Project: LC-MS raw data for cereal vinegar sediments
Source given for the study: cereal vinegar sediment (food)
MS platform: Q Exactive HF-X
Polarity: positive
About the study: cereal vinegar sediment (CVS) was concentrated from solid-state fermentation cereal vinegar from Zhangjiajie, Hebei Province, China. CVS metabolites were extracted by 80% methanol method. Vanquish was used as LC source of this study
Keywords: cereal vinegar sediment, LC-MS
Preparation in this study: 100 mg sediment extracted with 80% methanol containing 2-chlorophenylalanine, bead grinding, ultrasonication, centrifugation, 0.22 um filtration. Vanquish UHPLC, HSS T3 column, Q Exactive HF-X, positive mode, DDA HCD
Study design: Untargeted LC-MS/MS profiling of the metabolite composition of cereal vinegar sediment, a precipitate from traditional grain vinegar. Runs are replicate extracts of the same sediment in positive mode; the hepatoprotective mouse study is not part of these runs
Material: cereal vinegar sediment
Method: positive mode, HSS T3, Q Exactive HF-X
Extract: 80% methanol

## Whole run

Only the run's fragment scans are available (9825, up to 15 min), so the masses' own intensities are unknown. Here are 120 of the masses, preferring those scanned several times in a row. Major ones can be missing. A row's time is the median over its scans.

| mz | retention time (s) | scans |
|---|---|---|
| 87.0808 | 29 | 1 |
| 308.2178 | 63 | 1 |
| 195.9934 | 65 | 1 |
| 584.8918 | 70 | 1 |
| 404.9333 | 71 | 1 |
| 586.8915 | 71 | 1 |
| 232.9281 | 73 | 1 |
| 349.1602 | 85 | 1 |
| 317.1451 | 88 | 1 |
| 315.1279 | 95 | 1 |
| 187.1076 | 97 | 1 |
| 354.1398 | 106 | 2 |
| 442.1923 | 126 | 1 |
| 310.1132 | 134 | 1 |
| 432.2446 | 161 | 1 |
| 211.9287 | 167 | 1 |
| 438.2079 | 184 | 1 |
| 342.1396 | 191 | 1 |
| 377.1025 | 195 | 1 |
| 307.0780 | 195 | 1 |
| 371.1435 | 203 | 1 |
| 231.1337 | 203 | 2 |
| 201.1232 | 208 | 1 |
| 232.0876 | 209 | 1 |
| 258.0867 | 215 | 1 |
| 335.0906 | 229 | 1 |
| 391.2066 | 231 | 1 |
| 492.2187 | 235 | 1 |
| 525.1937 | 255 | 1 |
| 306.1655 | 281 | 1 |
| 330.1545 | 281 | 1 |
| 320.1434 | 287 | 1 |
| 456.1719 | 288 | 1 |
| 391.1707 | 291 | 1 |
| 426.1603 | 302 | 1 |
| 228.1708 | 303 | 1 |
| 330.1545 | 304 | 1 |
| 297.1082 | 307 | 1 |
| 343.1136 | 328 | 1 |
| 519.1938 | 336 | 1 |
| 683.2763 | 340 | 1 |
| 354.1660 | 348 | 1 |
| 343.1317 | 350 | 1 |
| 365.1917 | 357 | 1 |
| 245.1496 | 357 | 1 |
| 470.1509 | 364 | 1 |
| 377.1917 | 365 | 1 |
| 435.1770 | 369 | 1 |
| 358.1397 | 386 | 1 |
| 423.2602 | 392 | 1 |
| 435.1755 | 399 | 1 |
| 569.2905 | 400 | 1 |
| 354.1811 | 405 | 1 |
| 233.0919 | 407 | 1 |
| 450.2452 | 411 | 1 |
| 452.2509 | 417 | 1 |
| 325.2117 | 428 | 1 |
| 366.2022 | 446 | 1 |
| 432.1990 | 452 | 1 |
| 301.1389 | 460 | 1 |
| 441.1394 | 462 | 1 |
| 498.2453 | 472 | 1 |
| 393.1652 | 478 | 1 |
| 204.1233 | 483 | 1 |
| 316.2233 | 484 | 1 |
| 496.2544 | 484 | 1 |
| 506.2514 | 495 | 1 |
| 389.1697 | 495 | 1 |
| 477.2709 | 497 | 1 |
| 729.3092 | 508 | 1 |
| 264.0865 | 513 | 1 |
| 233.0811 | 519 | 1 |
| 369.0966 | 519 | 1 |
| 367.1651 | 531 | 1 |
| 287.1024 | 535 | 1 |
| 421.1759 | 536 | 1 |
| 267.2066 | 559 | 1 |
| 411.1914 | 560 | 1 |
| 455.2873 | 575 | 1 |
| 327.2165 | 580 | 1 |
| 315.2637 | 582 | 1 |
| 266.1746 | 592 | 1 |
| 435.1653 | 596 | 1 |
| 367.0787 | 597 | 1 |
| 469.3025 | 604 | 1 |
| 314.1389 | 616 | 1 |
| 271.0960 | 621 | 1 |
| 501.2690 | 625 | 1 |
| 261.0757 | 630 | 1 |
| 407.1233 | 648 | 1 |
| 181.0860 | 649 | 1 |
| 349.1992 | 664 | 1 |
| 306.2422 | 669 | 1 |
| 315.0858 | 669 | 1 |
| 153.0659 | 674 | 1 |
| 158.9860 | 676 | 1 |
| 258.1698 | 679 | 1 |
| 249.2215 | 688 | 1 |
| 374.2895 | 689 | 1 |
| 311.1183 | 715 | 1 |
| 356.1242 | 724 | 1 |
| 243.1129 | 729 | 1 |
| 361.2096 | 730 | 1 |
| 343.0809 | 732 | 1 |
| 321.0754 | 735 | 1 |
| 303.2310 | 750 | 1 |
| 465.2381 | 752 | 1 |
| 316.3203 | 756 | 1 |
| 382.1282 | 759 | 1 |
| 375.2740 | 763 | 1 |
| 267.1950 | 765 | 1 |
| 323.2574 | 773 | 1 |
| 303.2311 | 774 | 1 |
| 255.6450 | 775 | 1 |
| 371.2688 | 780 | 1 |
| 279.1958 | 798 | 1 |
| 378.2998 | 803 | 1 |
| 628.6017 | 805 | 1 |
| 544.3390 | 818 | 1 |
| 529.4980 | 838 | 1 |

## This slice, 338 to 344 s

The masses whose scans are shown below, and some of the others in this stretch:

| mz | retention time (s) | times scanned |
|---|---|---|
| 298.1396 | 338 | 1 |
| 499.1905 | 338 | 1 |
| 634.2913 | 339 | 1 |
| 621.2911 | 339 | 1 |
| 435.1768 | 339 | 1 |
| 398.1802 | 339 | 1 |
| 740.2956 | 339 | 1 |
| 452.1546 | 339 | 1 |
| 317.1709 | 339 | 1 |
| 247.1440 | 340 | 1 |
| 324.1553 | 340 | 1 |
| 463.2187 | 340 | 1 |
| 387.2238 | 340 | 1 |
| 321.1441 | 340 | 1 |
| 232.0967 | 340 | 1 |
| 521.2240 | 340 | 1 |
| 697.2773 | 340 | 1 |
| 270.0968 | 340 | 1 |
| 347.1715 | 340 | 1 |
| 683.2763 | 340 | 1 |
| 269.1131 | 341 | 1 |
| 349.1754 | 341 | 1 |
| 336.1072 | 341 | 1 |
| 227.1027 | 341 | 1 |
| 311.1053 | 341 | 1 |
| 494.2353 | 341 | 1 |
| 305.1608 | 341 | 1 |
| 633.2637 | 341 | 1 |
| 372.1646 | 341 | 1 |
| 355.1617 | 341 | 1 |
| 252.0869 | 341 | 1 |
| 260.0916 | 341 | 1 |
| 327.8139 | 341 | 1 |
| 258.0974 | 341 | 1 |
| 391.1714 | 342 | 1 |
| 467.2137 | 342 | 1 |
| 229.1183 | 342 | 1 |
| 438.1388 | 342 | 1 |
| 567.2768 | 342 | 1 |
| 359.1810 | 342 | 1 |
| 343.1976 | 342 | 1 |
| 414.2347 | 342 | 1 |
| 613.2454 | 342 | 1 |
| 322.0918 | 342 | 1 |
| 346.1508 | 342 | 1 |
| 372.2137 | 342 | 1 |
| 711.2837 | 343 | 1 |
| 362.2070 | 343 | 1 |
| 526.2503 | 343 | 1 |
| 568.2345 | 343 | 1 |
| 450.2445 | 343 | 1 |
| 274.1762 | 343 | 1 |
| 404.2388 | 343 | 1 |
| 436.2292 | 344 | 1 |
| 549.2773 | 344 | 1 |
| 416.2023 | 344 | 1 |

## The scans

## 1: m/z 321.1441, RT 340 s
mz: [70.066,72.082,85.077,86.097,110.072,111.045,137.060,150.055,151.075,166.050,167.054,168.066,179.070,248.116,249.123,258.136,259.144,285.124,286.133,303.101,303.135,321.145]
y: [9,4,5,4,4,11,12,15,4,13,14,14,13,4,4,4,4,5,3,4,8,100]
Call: Precursor loses H2O to 303.135, 2 H2O to 285.124. Tentative composition C16H21N2O5+. Confidence 0.53.

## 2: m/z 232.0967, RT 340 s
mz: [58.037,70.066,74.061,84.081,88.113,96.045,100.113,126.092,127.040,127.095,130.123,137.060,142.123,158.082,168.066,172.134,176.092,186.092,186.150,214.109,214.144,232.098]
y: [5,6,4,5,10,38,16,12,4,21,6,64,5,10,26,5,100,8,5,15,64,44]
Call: Tentative composition C13H14NO3+. This spectrum alone may not be enough to confirm it.

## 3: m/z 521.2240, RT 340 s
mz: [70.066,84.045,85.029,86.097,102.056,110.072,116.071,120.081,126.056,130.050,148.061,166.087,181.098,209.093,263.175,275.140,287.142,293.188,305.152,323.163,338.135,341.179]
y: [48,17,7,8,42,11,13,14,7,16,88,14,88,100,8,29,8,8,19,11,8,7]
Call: Small ions: 130.050 C5H8NO3+, 120.081 C8H10N+, 102.056 C4H8NO2+, 84.045 C4H6NO+, 70.066 C4H8N+. Formula candidates: C24H33N4O9+ 0.31.

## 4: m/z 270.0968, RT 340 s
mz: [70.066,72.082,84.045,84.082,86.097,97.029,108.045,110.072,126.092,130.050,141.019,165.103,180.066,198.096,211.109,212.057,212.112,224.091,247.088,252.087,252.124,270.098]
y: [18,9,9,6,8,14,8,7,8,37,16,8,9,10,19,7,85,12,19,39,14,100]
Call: Precursor loses H2O to 252.087. Tentative composition C12H16NO6+. Another ion of the same compound would help confirm this.

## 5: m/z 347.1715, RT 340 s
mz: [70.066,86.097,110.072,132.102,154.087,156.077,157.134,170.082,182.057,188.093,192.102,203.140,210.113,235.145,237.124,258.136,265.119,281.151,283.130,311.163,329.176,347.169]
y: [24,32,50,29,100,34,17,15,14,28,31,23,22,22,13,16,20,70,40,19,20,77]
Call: Small ions: 156.077 C6H10N3O2+, 154.087 C8H12NO2+, 132.102 C6H14NO2+, 110.072 C5H8N3+, 86.097 C5H12N+. Formula candidates: C17H23N4O4+ 0.42.

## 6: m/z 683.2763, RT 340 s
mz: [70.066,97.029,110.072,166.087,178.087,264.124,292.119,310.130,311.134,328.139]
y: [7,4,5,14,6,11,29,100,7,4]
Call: Small ions: 110.072 C5H8N3+, 70.066 C4H8N+. Formula candidates: C30H43N4O14+ 0.09.

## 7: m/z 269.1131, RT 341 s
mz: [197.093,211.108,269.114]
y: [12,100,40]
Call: The ion is C12H17N2O5+. Confidence 0.98.

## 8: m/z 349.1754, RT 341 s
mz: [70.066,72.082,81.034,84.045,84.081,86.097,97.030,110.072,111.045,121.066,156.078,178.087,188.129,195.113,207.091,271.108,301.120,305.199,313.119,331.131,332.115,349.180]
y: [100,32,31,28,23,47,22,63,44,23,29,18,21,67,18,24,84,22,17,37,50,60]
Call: Tentative composition C18H25N2O5+. This spectrum alone may not be enough to confirm it. Confidence 0.54.

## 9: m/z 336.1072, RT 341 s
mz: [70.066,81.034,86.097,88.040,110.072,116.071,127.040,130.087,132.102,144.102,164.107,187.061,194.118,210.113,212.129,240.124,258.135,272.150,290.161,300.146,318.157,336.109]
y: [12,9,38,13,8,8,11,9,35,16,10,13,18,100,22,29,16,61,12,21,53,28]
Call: Small ions: 144.102 C7H14NO2+, 132.102 C6H14NO2+, 88.040 C3H6NO2+, 86.097 C5H12N+, 70.066 C4H8N+.

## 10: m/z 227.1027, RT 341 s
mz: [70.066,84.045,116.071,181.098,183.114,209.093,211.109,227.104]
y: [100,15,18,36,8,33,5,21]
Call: The ion is C10H15N2O4+. Confidence 1.00. Class: Carboxylic acids and derivatives.

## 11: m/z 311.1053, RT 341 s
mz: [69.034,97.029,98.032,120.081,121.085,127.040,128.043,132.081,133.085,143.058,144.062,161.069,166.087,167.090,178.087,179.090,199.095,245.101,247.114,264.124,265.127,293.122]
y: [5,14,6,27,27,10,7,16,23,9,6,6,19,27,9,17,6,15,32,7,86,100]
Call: Small ions: 132.081 C9H10N+, 127.040 C6H7O3+, 120.081 C8H10N+, 97.029 C5H5O2+, 69.034 C4H5O+.

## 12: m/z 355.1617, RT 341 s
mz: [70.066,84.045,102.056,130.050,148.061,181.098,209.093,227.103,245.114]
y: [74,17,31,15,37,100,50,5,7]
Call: C15H23N4O6+; most likely C15H22N4O6 as [M+H]+. No structure assigned. Confidence 0.89.
Ranked candidates:
- 19% Glu-Pro-Gln, NC(=O)CCC(NC(=O)C1CCCN1C(=O)C(N)CCC(=O)O)C(=O)O as [M+H-H2O]+
- 15% NC(=O)CCC(NC(=O)C1CCCN1C(=O)C1CCC(=O)N1)C(=O)O as [M+H]+ (in silico)
- 66% none of these

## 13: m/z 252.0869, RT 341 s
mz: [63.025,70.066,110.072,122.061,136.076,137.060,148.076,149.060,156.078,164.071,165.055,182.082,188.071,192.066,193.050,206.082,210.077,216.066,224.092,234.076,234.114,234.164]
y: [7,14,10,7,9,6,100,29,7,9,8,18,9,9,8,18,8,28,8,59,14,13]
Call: The ion is C12H14NO5+. Confidence 1.00.

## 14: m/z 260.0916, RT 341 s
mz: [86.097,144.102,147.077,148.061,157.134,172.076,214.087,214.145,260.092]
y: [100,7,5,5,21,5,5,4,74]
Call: The ion is C14H14NO4+. A better scan would help confirm this.

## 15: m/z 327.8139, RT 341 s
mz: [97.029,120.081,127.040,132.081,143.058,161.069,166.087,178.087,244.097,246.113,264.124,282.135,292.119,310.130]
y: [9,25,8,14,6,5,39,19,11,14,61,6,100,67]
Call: Small ions: 127.040 C6H7O3+, 120.081 C8H10N+, 97.029 C5H5O2+.

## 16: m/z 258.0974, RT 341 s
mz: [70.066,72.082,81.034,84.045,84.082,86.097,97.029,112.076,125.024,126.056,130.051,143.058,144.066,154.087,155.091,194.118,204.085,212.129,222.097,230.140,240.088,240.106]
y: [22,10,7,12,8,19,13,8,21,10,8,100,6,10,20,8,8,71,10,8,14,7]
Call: Precursor loses H2O to 240.088. Tentative composition C11H16NO6+. Confidence 0.85.

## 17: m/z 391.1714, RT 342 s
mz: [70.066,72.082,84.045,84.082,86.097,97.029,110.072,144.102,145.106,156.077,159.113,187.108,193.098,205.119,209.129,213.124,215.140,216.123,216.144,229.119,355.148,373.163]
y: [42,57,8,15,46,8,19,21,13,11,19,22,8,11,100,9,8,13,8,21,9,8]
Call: Precursor loses C6H10O5 to 229.119. Tentative composition C16H27N2O9+. A better scan would help confirm this. Confidence 0.73.

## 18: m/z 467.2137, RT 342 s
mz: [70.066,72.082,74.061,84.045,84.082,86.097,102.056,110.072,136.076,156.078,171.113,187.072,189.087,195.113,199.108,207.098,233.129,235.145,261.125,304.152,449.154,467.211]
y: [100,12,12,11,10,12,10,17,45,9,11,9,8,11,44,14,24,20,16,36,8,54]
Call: Small ions: 136.076 C8H10NO+, 110.072 C5H8N3+, 86.097 C5H12N+, 72.082 C4H10N+, 70.066 C4H8N+. Formula candidates: C21H31N4O8+ 0.22.

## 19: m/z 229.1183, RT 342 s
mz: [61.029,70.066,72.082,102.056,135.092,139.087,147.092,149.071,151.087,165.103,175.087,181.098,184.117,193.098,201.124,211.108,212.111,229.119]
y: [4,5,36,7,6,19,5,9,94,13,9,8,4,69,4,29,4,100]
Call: The ion is C10H17N2O4+. Confidence 1.00.

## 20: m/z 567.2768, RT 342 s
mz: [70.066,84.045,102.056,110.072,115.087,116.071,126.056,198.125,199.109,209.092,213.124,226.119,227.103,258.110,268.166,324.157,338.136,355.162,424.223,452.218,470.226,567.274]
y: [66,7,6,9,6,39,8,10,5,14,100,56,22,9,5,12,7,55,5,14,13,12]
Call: Small ions: 126.056 C6H8NO2+, 116.071 C5H10NO2+, 110.072 C5H8N3+, 84.045 C4H6NO+, 70.066 C4H8N+.

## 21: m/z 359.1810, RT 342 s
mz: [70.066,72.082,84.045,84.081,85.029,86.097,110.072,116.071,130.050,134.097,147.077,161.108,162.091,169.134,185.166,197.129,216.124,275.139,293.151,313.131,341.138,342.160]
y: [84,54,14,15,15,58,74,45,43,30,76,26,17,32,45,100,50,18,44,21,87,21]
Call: The ion is C16H27N2O7+. Another ion of the same compound would help confirm this. Confidence 0.96.

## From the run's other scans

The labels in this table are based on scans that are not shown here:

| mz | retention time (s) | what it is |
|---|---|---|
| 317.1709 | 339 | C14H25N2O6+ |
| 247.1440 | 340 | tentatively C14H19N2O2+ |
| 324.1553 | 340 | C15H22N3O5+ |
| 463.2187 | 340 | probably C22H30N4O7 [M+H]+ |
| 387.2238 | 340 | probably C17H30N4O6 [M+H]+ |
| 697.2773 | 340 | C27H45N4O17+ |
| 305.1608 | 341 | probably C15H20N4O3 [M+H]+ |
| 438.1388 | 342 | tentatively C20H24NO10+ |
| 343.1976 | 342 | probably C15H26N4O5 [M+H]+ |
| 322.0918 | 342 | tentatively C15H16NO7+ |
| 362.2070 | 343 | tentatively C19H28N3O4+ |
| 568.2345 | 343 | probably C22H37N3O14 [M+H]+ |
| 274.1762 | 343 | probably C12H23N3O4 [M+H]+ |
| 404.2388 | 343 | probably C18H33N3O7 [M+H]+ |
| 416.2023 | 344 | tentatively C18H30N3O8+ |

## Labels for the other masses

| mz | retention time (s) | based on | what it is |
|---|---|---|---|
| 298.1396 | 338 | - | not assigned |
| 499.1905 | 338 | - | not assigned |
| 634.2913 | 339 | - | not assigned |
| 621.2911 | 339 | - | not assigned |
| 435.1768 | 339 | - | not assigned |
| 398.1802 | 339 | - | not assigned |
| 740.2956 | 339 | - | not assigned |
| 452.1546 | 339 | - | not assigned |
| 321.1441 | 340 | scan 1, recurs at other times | tentatively C16H21N2O5+ (perhaps background, or a peak's tail) |
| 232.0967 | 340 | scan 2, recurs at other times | tentatively C13H14NO3+ (perhaps background, or a peak's tail) |
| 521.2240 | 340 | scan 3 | not assigned |
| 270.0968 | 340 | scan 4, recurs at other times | tentatively C12H16NO6+ (perhaps background, or a peak's tail) |
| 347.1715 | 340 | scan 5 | not assigned |
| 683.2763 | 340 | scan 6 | not assigned |
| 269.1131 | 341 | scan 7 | C12H17N2O5+ |
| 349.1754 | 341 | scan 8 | tentatively C18H25N2O5+ |
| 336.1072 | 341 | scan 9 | not assigned |
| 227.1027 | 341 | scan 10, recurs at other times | C10H15N2O4+ (perhaps background, or a peak's tail) |
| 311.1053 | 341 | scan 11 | not assigned |
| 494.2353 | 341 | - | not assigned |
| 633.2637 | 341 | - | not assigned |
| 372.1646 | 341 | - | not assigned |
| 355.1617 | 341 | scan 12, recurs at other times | probably C15H22N4O6 [M+H]+ (perhaps background, or a peak's tail) |
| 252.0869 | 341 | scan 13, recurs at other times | C12H14NO5+ (perhaps background, or a peak's tail) |
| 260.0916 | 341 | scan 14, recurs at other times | probably C14H14NO4+ (perhaps background, or a peak's tail) |
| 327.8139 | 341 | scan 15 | not assigned |
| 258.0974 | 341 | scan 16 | tentatively C11H16NO6+ |
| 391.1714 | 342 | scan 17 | tentatively C16H27N2O9+ |
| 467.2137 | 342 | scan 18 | not assigned |
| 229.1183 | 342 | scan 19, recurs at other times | C10H17N2O4+ (perhaps background, or a peak's tail) |
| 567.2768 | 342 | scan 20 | not assigned |
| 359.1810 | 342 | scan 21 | probably C16H27N2O7+ |
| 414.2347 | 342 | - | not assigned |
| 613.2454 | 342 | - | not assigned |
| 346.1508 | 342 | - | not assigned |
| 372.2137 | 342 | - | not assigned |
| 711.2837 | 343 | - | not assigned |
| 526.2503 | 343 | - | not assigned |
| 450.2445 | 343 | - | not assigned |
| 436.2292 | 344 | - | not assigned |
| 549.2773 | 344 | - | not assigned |